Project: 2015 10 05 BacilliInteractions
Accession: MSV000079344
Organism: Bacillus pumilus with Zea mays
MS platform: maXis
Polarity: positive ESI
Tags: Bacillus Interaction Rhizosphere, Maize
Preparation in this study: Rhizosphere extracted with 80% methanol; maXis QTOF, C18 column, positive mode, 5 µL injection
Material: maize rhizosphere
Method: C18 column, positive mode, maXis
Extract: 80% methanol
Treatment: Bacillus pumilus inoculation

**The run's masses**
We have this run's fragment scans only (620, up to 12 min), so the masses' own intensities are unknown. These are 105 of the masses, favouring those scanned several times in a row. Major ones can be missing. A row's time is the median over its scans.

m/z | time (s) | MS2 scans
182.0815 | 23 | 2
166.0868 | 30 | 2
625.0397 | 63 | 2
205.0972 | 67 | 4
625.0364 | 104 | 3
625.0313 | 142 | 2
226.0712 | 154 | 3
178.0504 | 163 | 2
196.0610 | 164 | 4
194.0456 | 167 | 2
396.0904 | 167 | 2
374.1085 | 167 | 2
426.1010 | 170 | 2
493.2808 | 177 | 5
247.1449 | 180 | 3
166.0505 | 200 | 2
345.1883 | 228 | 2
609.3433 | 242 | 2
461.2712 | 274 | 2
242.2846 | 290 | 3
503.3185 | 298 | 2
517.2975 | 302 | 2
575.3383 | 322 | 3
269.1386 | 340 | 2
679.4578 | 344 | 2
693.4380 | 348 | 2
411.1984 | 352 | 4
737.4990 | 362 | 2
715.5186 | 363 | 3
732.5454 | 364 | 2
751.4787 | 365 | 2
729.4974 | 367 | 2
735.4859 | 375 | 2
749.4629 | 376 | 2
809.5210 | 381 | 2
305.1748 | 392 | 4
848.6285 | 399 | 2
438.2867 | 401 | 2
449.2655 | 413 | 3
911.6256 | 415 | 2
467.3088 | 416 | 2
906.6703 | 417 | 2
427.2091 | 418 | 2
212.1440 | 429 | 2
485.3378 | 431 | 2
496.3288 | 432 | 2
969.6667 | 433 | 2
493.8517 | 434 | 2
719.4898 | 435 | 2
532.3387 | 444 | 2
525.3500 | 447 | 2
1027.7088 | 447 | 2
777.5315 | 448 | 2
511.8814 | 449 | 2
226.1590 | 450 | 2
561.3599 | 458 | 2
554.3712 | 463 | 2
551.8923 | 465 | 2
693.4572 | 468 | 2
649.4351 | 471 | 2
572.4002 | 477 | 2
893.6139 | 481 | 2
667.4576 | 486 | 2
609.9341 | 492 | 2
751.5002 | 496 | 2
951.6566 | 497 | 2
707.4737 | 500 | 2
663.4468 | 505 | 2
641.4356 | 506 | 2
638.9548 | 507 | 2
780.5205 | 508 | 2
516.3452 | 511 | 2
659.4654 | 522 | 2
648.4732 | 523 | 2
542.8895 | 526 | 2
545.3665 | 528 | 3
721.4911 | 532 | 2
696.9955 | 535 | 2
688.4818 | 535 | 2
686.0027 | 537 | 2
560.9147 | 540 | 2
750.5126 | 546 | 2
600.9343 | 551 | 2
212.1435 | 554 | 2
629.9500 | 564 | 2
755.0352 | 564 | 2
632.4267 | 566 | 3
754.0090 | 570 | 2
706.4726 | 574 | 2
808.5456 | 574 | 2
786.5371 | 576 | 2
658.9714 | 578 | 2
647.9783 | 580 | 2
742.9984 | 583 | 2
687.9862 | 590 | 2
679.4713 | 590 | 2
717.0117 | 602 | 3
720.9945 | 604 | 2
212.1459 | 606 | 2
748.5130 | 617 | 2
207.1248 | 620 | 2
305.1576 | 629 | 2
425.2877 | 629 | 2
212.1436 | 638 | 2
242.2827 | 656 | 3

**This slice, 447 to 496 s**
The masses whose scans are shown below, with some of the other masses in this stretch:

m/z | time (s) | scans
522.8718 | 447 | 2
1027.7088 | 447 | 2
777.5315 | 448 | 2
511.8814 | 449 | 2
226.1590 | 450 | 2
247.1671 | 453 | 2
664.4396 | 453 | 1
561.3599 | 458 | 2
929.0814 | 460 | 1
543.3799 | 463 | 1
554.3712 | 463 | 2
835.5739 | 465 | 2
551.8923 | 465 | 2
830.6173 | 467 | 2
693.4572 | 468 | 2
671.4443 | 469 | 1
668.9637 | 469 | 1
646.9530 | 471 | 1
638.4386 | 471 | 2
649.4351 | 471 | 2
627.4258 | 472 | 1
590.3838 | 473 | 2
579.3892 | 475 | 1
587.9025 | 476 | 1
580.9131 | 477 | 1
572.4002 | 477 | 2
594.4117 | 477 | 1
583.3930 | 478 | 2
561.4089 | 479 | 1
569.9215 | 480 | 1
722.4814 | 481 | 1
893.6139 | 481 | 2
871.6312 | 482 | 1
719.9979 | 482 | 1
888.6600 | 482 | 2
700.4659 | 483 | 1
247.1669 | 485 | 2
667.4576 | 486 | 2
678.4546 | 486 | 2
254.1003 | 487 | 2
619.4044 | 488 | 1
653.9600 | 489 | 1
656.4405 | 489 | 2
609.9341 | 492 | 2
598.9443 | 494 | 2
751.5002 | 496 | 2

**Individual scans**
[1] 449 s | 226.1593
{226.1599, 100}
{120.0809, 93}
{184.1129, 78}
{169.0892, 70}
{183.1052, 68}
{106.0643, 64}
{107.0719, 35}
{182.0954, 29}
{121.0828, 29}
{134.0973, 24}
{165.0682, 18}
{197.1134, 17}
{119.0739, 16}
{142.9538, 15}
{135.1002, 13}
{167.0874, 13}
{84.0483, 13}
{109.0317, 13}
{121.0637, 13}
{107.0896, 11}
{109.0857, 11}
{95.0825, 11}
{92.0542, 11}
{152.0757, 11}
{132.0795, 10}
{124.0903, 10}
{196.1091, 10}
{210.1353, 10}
Ion formula C16H20N+; adduct and structure open.
Peaks: 106.0643: C7H8N+ (C9H12 lost) | 120.0809: C8H10N+ (C8H10 lost) | 134.0973: C9H12N+ (C7H8 lost) | 182.0954: C13H12N+ (C3H8 lost) | 184.1129: C13H14N+ (C3H6 lost) | 226.1599: C16H20N+ (precursor)

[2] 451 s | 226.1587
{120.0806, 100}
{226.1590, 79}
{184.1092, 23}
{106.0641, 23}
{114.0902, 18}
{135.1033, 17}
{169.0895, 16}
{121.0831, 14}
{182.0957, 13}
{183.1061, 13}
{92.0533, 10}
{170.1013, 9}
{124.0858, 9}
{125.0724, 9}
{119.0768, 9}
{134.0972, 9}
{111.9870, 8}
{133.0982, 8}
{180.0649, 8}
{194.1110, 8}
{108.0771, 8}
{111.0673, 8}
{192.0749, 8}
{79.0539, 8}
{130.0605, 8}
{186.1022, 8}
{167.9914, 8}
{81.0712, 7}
Ion formula C16H20N+; adduct and structure open.
Peaks: 79.0539: C6H7+ (C10H13N lost) | 81.0712: C6H9+ (C10H11N lost) | 106.0641: C7H8N+ (C9H12 lost) | 120.0806: C8H10N+ (C8H10 lost) | 134.0972: C9H12N+ (C7H8 lost) | 182.0957: C13H12N+ (C3H8 lost) | 226.1590: C16H20N+ (precursor)

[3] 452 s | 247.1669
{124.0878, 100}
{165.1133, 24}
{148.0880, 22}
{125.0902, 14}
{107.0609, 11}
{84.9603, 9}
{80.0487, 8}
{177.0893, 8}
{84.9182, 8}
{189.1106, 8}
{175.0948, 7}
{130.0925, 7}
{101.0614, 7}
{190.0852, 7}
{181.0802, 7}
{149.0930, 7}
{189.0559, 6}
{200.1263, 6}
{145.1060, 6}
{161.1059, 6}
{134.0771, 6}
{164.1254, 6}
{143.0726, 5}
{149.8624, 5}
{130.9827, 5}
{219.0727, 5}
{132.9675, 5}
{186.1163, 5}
Best ion formula, uncertain: C12H19N6+. A better scan would help confirm this.
Peaks: 80.0487: C5H6N+ (C7H13N5 lost) | 107.0609: C6H7N2+ (C6H12N4 lost) | 124.0878: C6H10N3+ (C6H9N3 lost) | 148.0880: C8H10N3+ (C4H9N3 lost) | 165.1133: C8H13N4+ (C4H6N2 lost) | 177.0893: C7H9N6+ (C5H10 lost)

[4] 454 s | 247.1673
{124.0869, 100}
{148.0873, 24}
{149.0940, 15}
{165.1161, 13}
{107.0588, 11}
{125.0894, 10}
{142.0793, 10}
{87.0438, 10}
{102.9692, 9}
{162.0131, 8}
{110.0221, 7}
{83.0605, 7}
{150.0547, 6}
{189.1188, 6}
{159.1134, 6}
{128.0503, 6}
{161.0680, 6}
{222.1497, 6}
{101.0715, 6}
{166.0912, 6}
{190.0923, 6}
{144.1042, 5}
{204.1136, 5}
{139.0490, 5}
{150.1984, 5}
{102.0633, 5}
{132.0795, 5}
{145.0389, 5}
Best ion formula, uncertain: C12H19N6+. A better scan would help confirm this.
Peaks: 83.0605: C4H7N2+ (C8H12N4 lost) | 124.0869: C6H10N3+ (C6H9N3 lost) | 128.0503: C9H6N+ (C3H13N5 lost) | 148.0873: C8H10N3+ (C4H9N3 lost)

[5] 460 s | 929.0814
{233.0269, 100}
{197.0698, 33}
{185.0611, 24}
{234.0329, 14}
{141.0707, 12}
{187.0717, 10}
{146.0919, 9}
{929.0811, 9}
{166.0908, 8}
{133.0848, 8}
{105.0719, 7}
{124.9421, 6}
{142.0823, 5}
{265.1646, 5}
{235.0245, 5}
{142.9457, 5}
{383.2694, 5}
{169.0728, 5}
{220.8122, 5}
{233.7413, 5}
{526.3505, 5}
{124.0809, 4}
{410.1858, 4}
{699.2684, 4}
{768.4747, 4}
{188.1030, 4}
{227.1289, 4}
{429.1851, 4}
By mass alone: 146.0919 C5H12N3O2+, 141.0707 C11H9+. No formula scored well. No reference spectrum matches.

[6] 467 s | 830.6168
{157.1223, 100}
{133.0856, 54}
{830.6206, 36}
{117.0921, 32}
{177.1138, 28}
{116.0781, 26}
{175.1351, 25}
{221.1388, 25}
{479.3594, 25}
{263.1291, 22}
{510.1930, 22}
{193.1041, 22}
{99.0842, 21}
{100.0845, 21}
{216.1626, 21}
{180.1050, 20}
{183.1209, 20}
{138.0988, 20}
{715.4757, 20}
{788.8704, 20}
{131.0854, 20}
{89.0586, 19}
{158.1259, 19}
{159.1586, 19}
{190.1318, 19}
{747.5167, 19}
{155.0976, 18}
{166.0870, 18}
By mass alone: 131.0854 C10H11+, 117.0921 C6H13O2+, 89.0586 C4H9O2+. No formula scored well. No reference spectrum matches.

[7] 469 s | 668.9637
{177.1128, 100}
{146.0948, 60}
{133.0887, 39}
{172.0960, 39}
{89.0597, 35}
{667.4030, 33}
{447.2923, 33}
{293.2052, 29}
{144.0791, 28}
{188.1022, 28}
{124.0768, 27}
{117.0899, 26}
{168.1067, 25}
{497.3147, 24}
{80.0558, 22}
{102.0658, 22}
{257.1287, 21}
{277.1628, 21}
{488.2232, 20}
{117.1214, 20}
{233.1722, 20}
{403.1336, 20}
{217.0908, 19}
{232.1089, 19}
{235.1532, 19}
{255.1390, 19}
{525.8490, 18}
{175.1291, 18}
By mass alone: 124.0768 C7H10NO+, 89.0597 C4H9O2+. No formula scored well. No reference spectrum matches.

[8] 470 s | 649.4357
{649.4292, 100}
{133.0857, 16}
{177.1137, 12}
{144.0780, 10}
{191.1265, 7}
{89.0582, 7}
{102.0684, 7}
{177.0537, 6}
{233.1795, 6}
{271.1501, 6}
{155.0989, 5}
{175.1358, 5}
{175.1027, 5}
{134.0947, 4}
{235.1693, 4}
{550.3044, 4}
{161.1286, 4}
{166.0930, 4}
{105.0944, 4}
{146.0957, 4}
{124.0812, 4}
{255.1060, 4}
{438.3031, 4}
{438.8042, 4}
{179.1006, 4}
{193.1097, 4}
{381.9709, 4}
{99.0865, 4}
Best ion formula, uncertain: C37H61O9+. A better scan would help confirm this.

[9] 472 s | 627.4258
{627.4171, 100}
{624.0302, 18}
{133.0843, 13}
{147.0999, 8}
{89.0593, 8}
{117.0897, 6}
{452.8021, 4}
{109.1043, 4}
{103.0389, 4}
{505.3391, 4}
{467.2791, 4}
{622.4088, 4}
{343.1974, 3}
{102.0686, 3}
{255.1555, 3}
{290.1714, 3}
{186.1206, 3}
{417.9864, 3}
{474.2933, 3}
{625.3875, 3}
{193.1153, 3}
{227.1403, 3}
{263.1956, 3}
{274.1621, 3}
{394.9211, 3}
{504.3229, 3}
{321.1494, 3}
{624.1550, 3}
By mass alone: 103.0389 C4H7O3+, 89.0593 C4H9O2+. No formula scored well. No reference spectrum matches.

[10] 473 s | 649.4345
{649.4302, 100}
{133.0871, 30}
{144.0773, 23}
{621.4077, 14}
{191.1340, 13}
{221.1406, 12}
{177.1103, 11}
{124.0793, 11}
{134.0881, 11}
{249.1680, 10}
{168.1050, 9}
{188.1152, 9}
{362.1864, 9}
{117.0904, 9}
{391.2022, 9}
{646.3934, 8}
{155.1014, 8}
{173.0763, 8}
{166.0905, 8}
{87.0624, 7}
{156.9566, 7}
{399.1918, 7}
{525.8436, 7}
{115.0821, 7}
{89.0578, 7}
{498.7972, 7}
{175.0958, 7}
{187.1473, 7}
Best ion formula, uncertain: C37H61O9+. A better scan would help confirm this.

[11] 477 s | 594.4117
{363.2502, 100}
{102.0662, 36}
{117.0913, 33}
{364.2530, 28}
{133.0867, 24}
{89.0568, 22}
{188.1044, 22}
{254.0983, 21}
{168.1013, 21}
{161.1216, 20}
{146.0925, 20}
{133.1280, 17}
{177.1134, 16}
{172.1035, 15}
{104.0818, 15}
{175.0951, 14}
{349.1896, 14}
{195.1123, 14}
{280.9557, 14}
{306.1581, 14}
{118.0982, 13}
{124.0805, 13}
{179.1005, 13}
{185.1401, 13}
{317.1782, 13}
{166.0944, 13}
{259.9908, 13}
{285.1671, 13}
By mass alone: 118.0982 C4H12N3O+, 104.0818 C3H10N3O+. No formula scored well. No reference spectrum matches.

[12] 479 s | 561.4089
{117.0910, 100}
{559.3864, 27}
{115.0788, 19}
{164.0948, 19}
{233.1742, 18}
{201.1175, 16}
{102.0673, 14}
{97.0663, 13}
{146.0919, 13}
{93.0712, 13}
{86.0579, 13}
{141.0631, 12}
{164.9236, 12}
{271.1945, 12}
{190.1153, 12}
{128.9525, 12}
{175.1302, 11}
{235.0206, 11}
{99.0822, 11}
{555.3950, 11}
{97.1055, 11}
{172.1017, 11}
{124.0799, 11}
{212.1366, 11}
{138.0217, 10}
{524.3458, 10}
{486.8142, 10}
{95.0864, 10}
By mass alone: 95.0864 C7H11+, 93.0712 C7H9+. No formula scored well. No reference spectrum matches.

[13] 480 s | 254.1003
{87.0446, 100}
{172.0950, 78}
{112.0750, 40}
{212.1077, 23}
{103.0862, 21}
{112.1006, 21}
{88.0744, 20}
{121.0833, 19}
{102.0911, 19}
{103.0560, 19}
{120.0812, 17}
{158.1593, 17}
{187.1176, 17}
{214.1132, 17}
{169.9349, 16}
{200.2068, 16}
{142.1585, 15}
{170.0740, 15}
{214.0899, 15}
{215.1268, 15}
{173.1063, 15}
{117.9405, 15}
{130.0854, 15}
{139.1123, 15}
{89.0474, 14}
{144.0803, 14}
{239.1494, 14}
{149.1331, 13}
Best ion formula, uncertain: C10H17NNaO5+. Much of the strong signal is not assigned to this ion.

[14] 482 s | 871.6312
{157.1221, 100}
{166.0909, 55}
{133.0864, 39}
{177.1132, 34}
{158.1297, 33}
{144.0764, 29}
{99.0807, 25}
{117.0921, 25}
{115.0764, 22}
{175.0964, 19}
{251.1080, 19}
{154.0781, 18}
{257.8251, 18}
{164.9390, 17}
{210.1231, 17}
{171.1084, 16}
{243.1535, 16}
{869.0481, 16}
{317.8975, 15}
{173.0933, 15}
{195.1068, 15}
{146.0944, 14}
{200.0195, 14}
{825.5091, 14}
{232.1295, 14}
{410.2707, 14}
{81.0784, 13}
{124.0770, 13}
By mass alone: 124.0770 C7H10NO+, 117.0921 C6H13O2+, 115.0764 C6H11O2+. No formula scored well. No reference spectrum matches.

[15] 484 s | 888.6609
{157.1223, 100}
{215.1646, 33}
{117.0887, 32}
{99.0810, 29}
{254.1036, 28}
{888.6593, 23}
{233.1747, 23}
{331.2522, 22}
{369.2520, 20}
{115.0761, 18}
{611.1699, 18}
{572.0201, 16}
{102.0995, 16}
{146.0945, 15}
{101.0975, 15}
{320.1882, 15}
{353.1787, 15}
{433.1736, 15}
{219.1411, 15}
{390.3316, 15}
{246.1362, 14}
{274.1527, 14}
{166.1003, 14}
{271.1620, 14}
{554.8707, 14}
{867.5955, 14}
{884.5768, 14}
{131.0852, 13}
By mass alone: 101.0975 C6H13O+. No formula scored well. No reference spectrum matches.

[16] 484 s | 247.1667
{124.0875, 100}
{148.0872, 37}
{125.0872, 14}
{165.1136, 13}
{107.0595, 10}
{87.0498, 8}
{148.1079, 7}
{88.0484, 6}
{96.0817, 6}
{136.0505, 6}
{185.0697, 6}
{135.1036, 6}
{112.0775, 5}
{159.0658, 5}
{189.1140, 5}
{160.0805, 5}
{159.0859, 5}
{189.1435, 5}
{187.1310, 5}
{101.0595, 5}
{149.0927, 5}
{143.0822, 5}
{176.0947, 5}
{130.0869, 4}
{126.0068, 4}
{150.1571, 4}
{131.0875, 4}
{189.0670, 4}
Best ion formula, uncertain: C12H19N6+. A better scan would help confirm this.
Peaks: 96.0817: C6H10N+ (C6H9N5 lost) | 107.0595: C6H7N2+ (C6H12N4 lost) | 124.0875: C6H10N3+ (C6H9N3 lost) | 148.0872: C8H10N3+ (C4H9N3 lost) | 159.0658: C8H7N4+ (C4H12N2 lost) | 165.1136: C8H13N4+ (C4H6N2 lost) | 176.0947: C8H10N5+ (C4H9N lost) | 189.1140: C10H13N4+ (C2H6N2 lost)

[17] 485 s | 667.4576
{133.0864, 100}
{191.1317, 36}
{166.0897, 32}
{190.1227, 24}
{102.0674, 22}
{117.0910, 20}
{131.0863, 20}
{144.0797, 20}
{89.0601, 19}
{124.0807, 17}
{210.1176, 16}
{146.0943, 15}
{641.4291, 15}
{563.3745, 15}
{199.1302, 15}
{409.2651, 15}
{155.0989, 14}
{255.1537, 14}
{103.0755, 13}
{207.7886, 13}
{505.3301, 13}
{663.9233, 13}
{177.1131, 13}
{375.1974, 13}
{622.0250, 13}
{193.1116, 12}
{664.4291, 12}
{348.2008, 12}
By mass alone: 131.0863 C10H11+, 89.0601 C4H9O2+. No formula scored well. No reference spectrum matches.

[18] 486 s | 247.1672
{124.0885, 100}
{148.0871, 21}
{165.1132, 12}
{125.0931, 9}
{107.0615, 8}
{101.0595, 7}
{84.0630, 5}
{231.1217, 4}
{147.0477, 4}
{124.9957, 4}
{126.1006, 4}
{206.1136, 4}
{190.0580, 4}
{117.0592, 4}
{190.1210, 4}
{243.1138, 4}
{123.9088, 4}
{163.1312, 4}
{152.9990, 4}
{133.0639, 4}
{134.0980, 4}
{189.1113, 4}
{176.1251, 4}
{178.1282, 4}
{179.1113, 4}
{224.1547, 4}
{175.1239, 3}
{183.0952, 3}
Best ion formula, uncertain: C12H19N6+. A better scan would help confirm this. Much of the strong signal is not assigned to this ion.

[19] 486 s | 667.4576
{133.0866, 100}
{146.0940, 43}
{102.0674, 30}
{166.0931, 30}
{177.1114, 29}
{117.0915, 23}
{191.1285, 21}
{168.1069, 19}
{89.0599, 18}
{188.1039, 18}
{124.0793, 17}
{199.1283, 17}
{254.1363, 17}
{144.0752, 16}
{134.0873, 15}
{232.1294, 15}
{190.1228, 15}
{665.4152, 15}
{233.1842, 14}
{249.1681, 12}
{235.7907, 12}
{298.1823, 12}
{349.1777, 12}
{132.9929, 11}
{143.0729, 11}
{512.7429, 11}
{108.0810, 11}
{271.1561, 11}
By mass alone: 108.0810 C7H10N+, 89.0599 C4H9O2+. No formula scored well. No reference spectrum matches.

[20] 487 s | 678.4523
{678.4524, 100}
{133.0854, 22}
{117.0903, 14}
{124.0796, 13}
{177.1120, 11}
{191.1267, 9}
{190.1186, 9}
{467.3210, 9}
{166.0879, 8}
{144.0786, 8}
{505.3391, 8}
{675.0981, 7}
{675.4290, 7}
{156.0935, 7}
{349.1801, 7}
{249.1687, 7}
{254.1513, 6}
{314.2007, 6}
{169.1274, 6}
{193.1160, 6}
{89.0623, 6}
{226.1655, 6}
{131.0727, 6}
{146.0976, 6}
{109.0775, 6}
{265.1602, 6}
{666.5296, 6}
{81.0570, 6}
By mass alone: 146.0976 C10H12N+, 109.0775 C6H9N2+. No formula scored well. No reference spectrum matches.

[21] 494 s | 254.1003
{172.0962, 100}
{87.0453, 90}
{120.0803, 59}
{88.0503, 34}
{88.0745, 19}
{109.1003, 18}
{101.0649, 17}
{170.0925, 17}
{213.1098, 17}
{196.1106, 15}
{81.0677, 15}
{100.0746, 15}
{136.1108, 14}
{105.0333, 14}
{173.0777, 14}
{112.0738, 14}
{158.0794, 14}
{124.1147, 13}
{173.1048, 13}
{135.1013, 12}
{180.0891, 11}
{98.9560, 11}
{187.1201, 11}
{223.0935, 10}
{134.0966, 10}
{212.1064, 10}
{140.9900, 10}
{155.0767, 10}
By mass alone: 135.1013 C6H15O3+, 88.0745 C4H10NO+, 87.0453 C4H7O2+. Formula candidates: C12H16NO5+ 0.21. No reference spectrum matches.

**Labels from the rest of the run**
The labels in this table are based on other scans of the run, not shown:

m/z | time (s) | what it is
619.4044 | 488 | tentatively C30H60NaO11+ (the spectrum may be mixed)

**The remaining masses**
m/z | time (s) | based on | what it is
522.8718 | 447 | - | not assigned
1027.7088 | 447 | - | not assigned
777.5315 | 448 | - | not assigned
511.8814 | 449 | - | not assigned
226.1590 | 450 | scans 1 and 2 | C16H20N+
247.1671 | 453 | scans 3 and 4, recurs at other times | tentatively C12H19N6+ (perhaps background, or a peak's tail)
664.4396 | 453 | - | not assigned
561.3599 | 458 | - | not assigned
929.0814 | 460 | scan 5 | not assigned
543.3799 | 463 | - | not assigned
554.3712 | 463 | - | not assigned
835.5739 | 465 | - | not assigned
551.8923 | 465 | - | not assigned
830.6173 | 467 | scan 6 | not assigned
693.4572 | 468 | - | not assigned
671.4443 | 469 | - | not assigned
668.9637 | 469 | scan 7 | not assigned
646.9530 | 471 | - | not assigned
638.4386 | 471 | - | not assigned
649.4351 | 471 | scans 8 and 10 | tentatively C37H61O9+
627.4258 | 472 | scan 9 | not assigned
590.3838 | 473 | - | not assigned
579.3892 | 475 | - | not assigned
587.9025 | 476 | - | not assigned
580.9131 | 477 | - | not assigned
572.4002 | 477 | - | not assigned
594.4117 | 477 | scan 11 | not assigned
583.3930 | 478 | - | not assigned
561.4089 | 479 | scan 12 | not assigned
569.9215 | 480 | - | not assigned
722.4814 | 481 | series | probably a PEG-type polymer or detergent, in a series 44.026 Da apart in neutral mass
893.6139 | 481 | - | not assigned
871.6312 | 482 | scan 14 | not assigned
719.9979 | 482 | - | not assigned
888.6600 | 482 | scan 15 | not assigned
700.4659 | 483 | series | probably a PEG-type polymer or detergent, in a series 44.026 Da apart in neutral mass
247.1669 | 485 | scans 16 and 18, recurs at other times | tentatively C12H19N6+ (perhaps background, or a peak's tail)
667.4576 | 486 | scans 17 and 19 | not assigned
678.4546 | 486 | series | probably a PEG-type polymer or detergent, in a series 44.026 Da apart in neutral mass
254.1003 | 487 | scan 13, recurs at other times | tentatively C10H17NNaO5+ (the spectrum may be mixed) (perhaps background, or a peak's tail)
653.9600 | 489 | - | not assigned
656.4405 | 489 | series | probably a PEG-type polymer or detergent, in a series 44.026 Da apart in neutral mass
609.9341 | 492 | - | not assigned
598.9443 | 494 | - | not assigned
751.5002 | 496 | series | probably a PEG-type polymer or detergent, in a series 44.026 Da apart in neutral mass